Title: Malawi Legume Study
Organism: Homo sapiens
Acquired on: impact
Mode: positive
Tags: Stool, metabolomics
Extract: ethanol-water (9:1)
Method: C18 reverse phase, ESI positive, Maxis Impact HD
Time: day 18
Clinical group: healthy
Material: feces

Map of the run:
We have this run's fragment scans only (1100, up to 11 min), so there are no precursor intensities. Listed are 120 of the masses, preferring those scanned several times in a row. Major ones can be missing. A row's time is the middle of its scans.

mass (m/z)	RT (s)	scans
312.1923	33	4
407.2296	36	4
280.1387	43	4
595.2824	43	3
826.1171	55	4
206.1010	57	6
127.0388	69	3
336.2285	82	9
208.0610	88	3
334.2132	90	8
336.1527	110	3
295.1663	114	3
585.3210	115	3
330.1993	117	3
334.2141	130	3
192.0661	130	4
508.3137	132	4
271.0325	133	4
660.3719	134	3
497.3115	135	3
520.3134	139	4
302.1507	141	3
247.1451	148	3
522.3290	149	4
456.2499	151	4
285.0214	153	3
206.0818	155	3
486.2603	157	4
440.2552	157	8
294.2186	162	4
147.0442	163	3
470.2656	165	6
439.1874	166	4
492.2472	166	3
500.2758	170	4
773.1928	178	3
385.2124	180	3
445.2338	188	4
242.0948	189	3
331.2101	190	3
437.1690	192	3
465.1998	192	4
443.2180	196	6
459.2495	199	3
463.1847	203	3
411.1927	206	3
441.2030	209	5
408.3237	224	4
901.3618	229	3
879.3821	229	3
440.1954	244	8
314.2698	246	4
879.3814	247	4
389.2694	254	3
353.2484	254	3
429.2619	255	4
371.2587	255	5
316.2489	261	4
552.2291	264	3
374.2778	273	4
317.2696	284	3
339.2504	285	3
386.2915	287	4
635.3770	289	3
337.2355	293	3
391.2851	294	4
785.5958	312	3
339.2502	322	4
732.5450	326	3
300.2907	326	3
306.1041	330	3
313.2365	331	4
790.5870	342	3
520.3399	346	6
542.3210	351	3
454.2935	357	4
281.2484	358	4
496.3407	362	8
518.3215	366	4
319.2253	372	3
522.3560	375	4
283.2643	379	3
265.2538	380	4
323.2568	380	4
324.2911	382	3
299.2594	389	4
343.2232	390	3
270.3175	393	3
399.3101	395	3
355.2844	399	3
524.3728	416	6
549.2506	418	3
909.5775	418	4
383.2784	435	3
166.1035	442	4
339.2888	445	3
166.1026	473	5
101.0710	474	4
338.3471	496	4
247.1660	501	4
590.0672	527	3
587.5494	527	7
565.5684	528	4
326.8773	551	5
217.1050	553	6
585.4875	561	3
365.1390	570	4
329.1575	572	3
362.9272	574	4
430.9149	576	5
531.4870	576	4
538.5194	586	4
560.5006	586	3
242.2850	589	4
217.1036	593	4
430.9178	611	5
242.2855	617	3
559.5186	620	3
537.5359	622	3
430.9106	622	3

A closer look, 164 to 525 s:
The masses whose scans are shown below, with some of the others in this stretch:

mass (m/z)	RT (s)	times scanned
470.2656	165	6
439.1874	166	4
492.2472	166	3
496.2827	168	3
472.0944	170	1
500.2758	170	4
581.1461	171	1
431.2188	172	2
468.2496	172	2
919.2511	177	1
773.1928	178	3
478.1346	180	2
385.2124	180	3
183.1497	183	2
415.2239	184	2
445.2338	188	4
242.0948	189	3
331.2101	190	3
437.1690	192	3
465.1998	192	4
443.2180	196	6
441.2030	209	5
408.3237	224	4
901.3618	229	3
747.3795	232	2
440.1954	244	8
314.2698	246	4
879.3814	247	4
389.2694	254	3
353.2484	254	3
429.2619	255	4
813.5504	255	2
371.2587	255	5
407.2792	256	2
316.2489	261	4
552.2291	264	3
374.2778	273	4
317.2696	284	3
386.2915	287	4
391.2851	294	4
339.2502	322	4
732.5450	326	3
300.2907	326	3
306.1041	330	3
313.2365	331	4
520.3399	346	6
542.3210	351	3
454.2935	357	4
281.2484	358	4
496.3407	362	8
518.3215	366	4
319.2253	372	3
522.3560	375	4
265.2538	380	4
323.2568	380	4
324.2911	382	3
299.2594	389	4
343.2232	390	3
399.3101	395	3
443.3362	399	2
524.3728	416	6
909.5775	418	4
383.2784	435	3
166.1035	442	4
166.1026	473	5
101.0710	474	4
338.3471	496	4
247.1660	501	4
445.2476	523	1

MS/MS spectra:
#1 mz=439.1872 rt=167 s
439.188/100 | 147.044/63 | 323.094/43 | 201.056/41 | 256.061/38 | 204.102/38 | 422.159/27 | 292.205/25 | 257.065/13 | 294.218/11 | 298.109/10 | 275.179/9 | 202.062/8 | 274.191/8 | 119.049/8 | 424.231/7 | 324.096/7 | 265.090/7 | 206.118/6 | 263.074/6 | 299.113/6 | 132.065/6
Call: Ion C24H27N2O6+, likely [M+H]+ of C24H26N2O6; structure open. Confidence 0.72.
Peak assignments: 119.049: C8H7O+; 132.065: C5H10NO3+; 147.044: C9H7O2+; 201.056: C12H9O3+; 204.102: C12H14NO2+; 206.118: C12H16NO2+; 256.061: C14H10NO4+; 275.179: C21H23+; 292.205: C21H26N+; 298.109: C17H16NO4+; 323.094: C19H15O5+; 422.159: C24H24NO6+ loss of NH3; 439.188: C24H27N2O6+ precursor

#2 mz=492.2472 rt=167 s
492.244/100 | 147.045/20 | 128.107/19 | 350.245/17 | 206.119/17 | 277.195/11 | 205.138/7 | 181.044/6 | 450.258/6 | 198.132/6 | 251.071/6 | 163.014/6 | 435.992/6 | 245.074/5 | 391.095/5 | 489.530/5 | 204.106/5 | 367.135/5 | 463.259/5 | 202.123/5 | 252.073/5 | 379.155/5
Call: Tentative composition C26H35N3NaO5+. This ion alone may not settle the call. Confidence 0.80.
Peak assignments: 128.107: C7H14NO+; 147.045: C9H7O2+; 202.123: C13H16NO+; 206.119: C12H16NO2+; 251.071: C16H11O3+; 252.073: C12H11N3NaO2+; 492.244: C26H35N3NaO5+ precursor

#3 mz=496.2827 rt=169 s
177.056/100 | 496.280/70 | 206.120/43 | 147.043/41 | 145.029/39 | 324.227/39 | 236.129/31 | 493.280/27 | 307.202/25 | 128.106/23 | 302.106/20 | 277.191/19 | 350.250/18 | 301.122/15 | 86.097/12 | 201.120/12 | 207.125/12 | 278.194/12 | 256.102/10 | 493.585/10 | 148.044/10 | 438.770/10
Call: Fragments with one fitting formula: 86.097 C5H12N+.

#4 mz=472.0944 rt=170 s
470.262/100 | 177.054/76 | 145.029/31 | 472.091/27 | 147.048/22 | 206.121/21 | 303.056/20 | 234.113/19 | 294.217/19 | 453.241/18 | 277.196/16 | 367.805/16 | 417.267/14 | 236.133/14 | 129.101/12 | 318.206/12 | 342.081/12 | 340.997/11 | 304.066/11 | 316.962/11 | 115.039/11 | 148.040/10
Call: No annotation.

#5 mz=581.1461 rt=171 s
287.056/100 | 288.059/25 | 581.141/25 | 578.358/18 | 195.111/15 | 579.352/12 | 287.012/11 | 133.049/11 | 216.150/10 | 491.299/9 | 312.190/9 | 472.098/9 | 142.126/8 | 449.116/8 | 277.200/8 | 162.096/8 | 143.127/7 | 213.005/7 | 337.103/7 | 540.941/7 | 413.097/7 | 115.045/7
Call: Tentative composition C26H29O15+. A better scan would help confirm this. Confidence 0.86.
Peak assignments: 133.049: C5H9O4+; 213.005: C8H5O7+; 287.056: C15H11O6+; 413.097: C14H21O14+

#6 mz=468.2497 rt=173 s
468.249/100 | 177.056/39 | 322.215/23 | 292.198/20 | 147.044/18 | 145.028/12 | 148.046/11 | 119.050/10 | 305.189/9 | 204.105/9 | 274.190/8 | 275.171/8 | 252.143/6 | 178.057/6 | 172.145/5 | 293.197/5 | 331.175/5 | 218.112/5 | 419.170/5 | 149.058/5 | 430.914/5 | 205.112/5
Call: Tentatively COc1cc(C=CC(=O)NCCCNCCCCNC(=O)C=Cc2ccc(O)cc2)ccc1O or a related isomer (C26H33N3O5, [M+H]+). Confidence 0.51.
Candidates for C26H33N3O5 [M+H]+, with the chance of each: 0.09 COc1cc(C=CC(=O)NCCCNCCCCNC(=O)C=Cc2ccc(O)cc2)ccc1O; 0.07 COc1cc(C=CC(=O)N(CCCN)CCCCNC(=O)C=Cc2ccc(O)cc2)ccc1O; 0.06 COc1cc(C=CC(=O)N(CCCCN)CCCNC(=O)C=Cc2ccc(O)cc2)ccc1O; 0.05 COc1cc(C=CC(=O)NCCCCN(CCCN)C(=O)C=Cc2ccc(O)cc2)ccc1O; 0.73 other
Peak assignments: 119.050: C8H7O+; 145.028: C9H5O2+; 147.044: C9H7O2+; 172.145: C8H18N3O+; 177.056: C10H9O3+; 218.112: C8H16N3O4+; 274.190: C16H24N3O+; 305.189: C22H25O+; 468.249: C26H34N3O5+ precursor

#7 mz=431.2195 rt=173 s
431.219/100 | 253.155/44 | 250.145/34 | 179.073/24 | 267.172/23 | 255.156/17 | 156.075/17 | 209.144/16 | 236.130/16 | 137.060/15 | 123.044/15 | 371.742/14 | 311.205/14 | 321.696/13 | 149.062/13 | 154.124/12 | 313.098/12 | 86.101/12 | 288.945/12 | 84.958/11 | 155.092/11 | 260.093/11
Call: Tentative composition C23H31N2O6+. Confidence 0.53.
Peak assignments: 123.044: C7H7O2+; 137.060: C8H9O2+; 154.124: C9H16NO+; 236.130: C13H18NO3+; 250.145: C14H20NO3+; 253.155: C13H21N2O3+; 255.156: C9H23N2O6+; 260.093: C14H14NO4+; 267.172: C14H23N2O3+; 431.219: C23H31N2O6+ precursor

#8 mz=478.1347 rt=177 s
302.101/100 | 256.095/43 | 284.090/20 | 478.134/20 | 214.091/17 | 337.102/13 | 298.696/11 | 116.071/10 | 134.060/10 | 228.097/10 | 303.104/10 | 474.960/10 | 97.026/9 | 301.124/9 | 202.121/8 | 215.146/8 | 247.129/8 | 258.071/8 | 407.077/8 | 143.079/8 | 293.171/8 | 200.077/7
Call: Tentative composition C22H24NO11+. A better scan would help confirm this. Confidence 0.73.
Peak assignments: 116.071: C5H10NO2+; 134.060: C8H8NO+; 200.077: C5H14NO7+; 214.091: C6H16NO7+; 256.095: C15H14NO3+; 284.090: C16H14NO4+; 301.124: C21H17O2+; 302.101: C16H16NO5+; 407.077: C22H15O8+; 478.134: C22H24NO11+ precursor

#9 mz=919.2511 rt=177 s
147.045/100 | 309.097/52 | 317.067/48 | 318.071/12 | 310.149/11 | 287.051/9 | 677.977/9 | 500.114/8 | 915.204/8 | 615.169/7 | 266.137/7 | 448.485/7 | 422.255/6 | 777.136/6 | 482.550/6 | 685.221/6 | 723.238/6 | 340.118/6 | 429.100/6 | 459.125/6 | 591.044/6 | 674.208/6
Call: Tentative composition C42H47O23+. Confidence 0.87.
Peak assignments: 147.045: C9H7O2+; 309.097: C15H17O7+; 317.067: C16H13O7+; 591.044: C21H19O20+; 615.169: C30H31O14+

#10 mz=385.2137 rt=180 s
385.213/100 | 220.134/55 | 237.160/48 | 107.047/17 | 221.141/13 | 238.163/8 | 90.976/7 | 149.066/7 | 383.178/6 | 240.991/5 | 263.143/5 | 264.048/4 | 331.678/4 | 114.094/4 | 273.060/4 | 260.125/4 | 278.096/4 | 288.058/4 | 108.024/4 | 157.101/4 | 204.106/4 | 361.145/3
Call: Tentative composition C22H29N2O4+. Confidence 0.78.
Peak assignments: 157.101: C12H13+; 220.134: C13H18NO2+; 237.160: C13H21N2O2+; 263.143: C19H19O+; 385.213: C22H29N2O4+ precursor

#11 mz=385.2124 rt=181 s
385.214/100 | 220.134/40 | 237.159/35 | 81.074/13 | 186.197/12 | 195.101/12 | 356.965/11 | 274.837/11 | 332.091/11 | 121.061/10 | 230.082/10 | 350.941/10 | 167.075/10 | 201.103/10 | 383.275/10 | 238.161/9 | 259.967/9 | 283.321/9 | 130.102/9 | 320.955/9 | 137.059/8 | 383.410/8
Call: Tentative composition C22H29N2O4+. A better scan would help confirm this.

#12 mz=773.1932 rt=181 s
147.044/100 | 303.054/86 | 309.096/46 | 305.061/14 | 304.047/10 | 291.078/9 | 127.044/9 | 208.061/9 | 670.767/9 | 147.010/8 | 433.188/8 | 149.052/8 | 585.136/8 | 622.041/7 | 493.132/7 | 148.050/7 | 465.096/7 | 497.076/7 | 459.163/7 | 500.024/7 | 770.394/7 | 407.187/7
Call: Tentative composition C36H37O19+. Confidence 0.80. Likely class: Flavonoids.
Candidates for C36H36O19 [M+H]+, with the chance of each: 0.15 O=C(C=Cc1ccc(O)cc1)OCC1OC(Oc2c(-c3ccc(O)c(O)c3)oc3cc(OC4OC(CO)C(O)C(O)C4O)cc(O)c3c2=O)C(O)C(O)C1O; 0.03 Allivictoside G, O=C(C=Cc1ccc(O)cc1)OC1C(Oc2c(-c3ccc(OC4OC(CO)C(O)C(O)C4O)c(O)c3)oc3cc(O)cc(O)c3c2=O)OC(CO)C(O)C1O; 0.82 other
Peak assignments: 147.044: C9H7O2+; 303.054: C8H15O12+; 309.096: C15H17O7+; 407.187: C25H27O5+; 459.163: C24H27O9+; 493.132: C23H25O12+; 585.136: C21H29O19+

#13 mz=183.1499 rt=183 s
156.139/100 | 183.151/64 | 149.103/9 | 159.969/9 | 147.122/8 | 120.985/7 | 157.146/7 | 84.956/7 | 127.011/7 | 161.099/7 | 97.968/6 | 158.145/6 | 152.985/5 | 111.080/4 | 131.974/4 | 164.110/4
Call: Ion C10H19N2O+, likely [M+H]+ of C10H18N2O; structure open. A better scan would help confirm this. Confidence 0.75.
Peak assignments: 111.080: C7H11O+ loss of C3H8N2; 156.139: C9H18NO+ loss of HCN; 183.151: C10H19N2O+ precursor

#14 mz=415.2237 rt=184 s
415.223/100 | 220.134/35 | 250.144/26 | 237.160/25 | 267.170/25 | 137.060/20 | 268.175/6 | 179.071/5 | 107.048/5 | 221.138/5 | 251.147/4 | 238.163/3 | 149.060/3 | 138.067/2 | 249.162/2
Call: Ion C23H31N2O5+, likely [M+H]+ of C23H30N2O5; structure open. Confidence 0.99. Likely class: Phenols.
Candidates for C23H30N2O5 [M+H]+, with the chance of each: 0.20 COc1cc(CCC(=O)NCCCCNC(=O)CCc2ccc(O)cc2)ccc1O (in silico); 0.80 other
Peak assignments: 107.048: C7H7O+; 137.060: C8H9O2+; 149.060: C9H9O2+; 179.071: C10H11O3+; 220.134: C13H18NO2+; 237.160: C13H21N2O2+; 250.144: C14H20NO3+; 267.170: C14H23N2O3+; 415.223: C23H31N2O5+ precursor

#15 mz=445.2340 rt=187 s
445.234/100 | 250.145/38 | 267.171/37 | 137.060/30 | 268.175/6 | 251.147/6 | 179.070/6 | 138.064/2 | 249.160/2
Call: Tentatively JBIR-94, COc1cc(CCC(=O)NCCCCNC(=O)CCc2ccc(O)c(OC)c2)ccc1O (C24H32N2O6, [M+H]+). Confidence 0.67. Likely class: Phenols.
Candidates for C24H32N2O6 [M+H]+, with the chance of each: 0.67 JBIR-94, COc1cc(CCC(=O)NCCCCNC(=O)CCc2ccc(O)c(OC)c2)ccc1O; 0.33 other
Peak assignments: 137.060: C8H9O2+; 179.070: C10H11O3+; 249.160: C14H21N2O2+; 250.145: C14H20NO3+; 267.171: C14H23N2O3+; 445.234: C24H33N2O6+ precursor

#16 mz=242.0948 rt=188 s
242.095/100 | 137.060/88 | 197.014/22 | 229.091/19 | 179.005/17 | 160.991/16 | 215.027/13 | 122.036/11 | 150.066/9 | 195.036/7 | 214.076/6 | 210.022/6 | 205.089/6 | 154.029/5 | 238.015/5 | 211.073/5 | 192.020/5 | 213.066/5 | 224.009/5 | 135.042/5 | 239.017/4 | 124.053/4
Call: Ranked ion formulas (unconfirmed): C13H12N3O2+ 0.11.

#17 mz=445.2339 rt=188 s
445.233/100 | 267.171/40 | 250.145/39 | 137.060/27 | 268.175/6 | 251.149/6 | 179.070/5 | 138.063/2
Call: Tentatively JBIR-94, COc1cc(CCC(=O)NCCCCNC(=O)CCc2ccc(O)c(OC)c2)ccc1O (C24H32N2O6, [M+H]+). Confidence 0.67. Likely class: Phenols.
Candidates for C24H32N2O6 [M+H]+, with the chance of each: 0.67 JBIR-94, COc1cc(CCC(=O)NCCCCNC(=O)CCc2ccc(O)c(OC)c2)ccc1O; 0.33 other
Peak assignments: 137.060: C8H9O2+; 179.070: C10H11O3+; 250.145: C14H20NO3+; 267.171: C14H23N2O3+; 445.233: C24H33N2O6+ precursor

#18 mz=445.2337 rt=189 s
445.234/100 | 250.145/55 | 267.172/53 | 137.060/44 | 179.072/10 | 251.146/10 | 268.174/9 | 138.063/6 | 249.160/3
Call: Tentatively JBIR-94, COc1cc(CCC(=O)NCCCCNC(=O)CCc2ccc(O)c(OC)c2)ccc1O (C24H32N2O6, [M+H]+). Confidence 0.67. Likely class: Phenols.
Candidates for C24H32N2O6 [M+H]+, with the chance of each: 0.67 JBIR-94, COc1cc(CCC(=O)NCCCCNC(=O)CCc2ccc(O)c(OC)c2)ccc1O; 0.33 other
Peak assignments: 137.060: C8H9O2+; 179.072: C10H11O3+; 249.160: C14H21N2O2+; 250.145: C14H20NO3+; 267.172: C14H23N2O3+; 445.234: C24H33N2O6+ precursor

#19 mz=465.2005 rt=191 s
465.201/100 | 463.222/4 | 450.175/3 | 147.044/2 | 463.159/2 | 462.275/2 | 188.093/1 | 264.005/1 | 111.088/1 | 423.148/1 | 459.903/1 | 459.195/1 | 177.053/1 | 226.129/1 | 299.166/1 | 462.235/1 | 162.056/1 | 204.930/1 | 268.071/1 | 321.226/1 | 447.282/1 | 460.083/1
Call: The ion is C24H30N2NaO6+. This ion alone may not settle the call.

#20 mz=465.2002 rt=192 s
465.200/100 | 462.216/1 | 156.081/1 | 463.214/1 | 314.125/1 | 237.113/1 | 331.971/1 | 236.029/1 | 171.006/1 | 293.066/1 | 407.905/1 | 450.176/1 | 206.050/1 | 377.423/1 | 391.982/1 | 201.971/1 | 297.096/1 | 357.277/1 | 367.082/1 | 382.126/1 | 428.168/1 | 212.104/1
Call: Ion C24H30N2NaO6+, likely [M+Na]+ of C24H30N2O6; structure open. Confidence 0.86. Likely class: Cinnamic acids and derivatives. This ion alone may not settle the call.
Peak assignments: 156.081: C11H10N+; 212.104: C12H15NNaO+; 237.113: C13H17O4+; 465.200: C24H30N2NaO6+ precursor

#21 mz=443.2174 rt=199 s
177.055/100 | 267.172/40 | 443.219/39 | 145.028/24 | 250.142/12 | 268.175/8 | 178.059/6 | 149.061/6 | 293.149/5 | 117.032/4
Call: Comes out with scan 20, and the two masses fit one molecule, C24H30N2O6, as [M+Na]+ there and [M+H]+ here. That would make the ion C24H31N2O6+.
Peak assignments: 117.032: C8H5O+; 145.028: C9H5O2+; 149.061: C9H9O2+; 177.055: C10H9O3+; 250.142: C14H20NO3+; 267.172: C14H23N2O3+; 293.149: C15H21N2O4+; 443.219: C24H31N2O6+ precursor

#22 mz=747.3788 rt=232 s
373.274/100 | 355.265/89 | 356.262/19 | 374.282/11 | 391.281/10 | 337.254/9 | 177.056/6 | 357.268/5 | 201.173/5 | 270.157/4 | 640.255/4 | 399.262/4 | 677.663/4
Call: Ion C36H59O16+, likely [M+H]+ of C36H58O16; structure open. Confidence 0.94. Likely class: Steroids and steroid derivatives.
Candidates for C36H58O16 [M+H]+, with the chance of each: 0.09 CC(CCC(=O)O)C1CCC2C3C(O)CC4CC(OC5OC(C(=O)O)C(OC6OC(CO)C(O)C(O)C6O)C(O)C5O)CCC4(C)C3CC(O)C12C (in silico); 0.07 CC(CCC(=O)O)C1CCC2C3C(O)CC4CC(OC5OC(C(=O)O)C(O)C(OC6OC(CO)C(O)C(O)C6O)C5O)CCC4(C)C3CC(O)C12C (in silico); 0.84 other
Peak assignments: 177.056: C10H9O3+; 337.254: C24H33O+; 355.265: C24H35O2+; 373.274: C24H37O3+; 391.281: C24H39O4+; 399.262: C18H39O9+

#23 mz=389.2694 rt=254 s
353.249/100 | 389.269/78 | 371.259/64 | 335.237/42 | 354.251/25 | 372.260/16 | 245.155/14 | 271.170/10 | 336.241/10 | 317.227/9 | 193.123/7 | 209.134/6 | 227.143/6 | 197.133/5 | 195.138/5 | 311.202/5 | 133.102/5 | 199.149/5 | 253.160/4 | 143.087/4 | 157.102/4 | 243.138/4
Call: The ion is C24H37O4+. Confidence 1.00. Likely class: Steroids and steroid derivatives. May be an in-source fragment.
Peak assignments: 133.102: C10H13+; 157.102: C12H13+; 193.123: C12H17O2+; 195.138: C12H19O2+; 197.133: C15H17+; 199.149: C15H19+; 209.134: C16H17+; 227.143: C16H19O+; 243.138: C16H19O2+; 245.155: C16H21O2+; 271.170: C18H23O2+; 311.202: C21H27O2+; 317.227: C24H29+; 335.237: C24H31O+ loss of 3 H2O; 353.249: C24H33O2+ loss of 2 H2O; 371.259: C24H35O3+ loss of H2O; 389.269: C24H37O4+ precursor

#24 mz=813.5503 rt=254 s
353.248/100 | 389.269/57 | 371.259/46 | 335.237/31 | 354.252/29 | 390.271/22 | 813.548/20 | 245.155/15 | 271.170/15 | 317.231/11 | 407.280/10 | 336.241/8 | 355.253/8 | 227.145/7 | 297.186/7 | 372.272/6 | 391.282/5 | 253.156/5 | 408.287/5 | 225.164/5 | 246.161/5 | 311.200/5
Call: The ion is C48H77O10+. Confidence 1.00. Likely class: Steroids and steroid derivatives.
Peak assignments: 225.164: C17H21+; 245.155: C16H21O2+; 271.170: C18H23O2+; 297.186: C20H25O2+; 311.200: C21H27O2+; 317.231: C17H33O5+; 335.237: C24H31O+; 353.248: C24H33O2+; 371.259: C24H35O3+; 389.269: C24H37O4+; 391.282: C24H39O4+; 407.280: C24H39O5+; 813.548: C48H77O10+ precursor

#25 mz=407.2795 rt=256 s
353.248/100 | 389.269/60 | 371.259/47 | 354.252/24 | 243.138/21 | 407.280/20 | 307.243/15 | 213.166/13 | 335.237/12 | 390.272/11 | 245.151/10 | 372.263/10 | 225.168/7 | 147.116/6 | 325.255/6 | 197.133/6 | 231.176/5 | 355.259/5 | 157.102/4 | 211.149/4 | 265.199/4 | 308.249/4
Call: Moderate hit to 3-alpha-7-beta-12-keto, CC(CCC(=O)O)C1CCC2C3C(O)CC4CC(O)CCC4(C)C3CC(=O)C12C; C24H38O5 as [M+H]+. The formula is firmer than the structure. (Steroids and steroid derivatives).
Peak assignments: 147.116: C11H15+; 157.102: C12H13+; 197.133: C15H17+; 211.149: C16H19+; 213.166: C16H21+; 231.176: C16H23O+; 307.243: C23H31+; 325.255: C23H33O+; 335.237: C24H31O+; 353.248: C24H33O2+ loss of 3 H2O; 371.259: C24H35O3+ loss of 2 H2O; 389.269: C24H37O4+ loss of H2O; 407.280: C24H39O5+ precursor

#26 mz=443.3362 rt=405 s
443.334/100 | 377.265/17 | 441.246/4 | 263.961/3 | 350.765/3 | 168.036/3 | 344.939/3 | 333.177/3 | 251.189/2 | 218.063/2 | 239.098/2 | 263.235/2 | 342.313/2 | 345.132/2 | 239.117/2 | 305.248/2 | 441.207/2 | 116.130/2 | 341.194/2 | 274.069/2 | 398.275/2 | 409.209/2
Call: Tentative composition C23H48NaO6+. This ion alone may not settle the call.

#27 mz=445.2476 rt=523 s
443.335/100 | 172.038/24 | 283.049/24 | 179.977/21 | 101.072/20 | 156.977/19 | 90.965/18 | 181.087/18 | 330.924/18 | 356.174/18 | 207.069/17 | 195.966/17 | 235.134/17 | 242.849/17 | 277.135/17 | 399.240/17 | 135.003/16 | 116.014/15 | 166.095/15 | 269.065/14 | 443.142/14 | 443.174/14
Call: Neutral losses: CH2O2 to 399.240. Fragments with one fitting formula: 101.072 C4H9N2O+.

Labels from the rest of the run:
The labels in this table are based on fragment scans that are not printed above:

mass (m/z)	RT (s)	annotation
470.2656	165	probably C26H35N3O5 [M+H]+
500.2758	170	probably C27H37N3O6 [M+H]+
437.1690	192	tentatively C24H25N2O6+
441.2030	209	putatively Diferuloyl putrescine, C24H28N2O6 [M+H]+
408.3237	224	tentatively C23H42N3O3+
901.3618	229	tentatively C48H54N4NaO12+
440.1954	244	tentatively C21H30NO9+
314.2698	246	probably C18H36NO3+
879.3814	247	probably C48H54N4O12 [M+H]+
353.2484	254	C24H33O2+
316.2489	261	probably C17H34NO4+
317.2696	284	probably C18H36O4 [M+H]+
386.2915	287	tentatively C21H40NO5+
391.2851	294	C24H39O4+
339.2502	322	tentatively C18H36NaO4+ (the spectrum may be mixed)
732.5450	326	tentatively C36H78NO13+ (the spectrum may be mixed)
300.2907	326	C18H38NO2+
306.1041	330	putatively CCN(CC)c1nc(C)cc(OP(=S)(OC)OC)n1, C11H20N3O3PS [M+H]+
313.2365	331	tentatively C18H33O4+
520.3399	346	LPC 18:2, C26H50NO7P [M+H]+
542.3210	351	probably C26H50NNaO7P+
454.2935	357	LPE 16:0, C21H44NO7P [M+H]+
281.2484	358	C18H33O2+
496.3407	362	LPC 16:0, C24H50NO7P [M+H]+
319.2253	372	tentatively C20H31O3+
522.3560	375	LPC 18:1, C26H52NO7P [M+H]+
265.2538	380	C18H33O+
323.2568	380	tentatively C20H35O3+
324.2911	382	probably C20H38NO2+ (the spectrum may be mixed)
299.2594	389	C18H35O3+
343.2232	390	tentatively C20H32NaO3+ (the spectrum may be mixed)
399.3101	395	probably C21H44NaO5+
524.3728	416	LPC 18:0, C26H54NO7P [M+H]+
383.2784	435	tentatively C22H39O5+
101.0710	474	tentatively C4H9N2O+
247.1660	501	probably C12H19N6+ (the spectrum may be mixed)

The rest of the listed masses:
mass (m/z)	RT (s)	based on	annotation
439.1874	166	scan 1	probably C24H26N2O6 [M+H]+
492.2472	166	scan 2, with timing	probably [M+Na]+ of the molecule that gives 470.2656 (C26H35N3O5)
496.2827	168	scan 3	unlabelled
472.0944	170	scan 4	unlabelled
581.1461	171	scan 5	tentatively C26H29O15+
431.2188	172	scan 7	tentatively C23H31N2O6+
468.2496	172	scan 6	tentatively COc1cc(C=CC(=O)NCCCNCCCCNC(=O)C=Cc2ccc(O)cc2)ccc1O or an isomer, C26H33N3O5 [M+H]+
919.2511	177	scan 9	tentatively C42H47O23+
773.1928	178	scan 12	tentatively C36H37O19+
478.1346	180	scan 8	tentatively C22H24NO11+
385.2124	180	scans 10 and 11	tentatively C22H29N2O4+
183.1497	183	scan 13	probably C10H18N2O [M+H]+
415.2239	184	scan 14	probably C23H30N2O5 [M+H]+
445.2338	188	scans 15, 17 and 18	tentatively JBIR-94, C24H32N2O6 [M+H]+
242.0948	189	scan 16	unlabelled
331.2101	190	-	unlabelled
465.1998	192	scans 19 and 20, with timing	probably [M+Na]+ of the molecule that gives 443.2180 (C24H30N2O6)
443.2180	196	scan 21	probably C24H30N2O6 [M+H]+
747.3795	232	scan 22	probably C36H58O16 [M+H]+
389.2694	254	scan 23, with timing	probably [M+H-H2O]+ of the molecule that gives 407.2792 (tentatively 3-alpha-7-beta-12-keto or an isomer)
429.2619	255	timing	probably [M+Na]+ of the molecule that gives 407.2792 (tentatively 3-alpha-7-beta-12-keto or an isomer)
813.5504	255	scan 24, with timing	probably [2M+H]+ of the molecule that gives 407.2792 (tentatively 3-alpha-7-beta-12-keto or an isomer)
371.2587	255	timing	probably [M+H-2H2O]+ of the molecule that gives 407.2792 (tentatively 3-alpha-7-beta-12-keto or an isomer)
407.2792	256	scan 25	tentatively 3-alpha-7-beta-12-keto or an isomer, C24H38O5 [M+H]+
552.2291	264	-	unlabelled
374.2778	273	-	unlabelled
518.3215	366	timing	probably [M+Na]+ of the molecule that gives 496.3407 (LPC 16:0)
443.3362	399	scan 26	tentatively C23H48NaO6+
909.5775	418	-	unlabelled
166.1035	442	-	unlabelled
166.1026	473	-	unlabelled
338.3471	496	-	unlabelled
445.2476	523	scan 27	unlabelled

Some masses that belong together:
- At 165 s, 2 masses probably come from one molecule, C26H35N3O5: 470.2656 [M+H]+ and 492.2472 [M+Na]+.
- At 196 s, 2 masses probably come from one molecule, C24H30N2O6: 443.2180 [M+H]+ and 465.1998 [M+Na]+.
- At 256 s, 5 masses probably come from one molecule, tentatively 3-alpha-7-beta-12-keto or an isomer (C24H38O5): 407.2792 [M+H]+, 429.2619 [M+Na]+, 389.2694 [M+H-H2O]+, 371.2587 [M+H-2H2O]+ and 813.5504 [2M+H]+.
- At 362 s, 2 masses probably come from one molecule, LPC 16:0 (C24H50NO7P): 496.3407 [M+H]+ and 518.3215 [M+Na]+.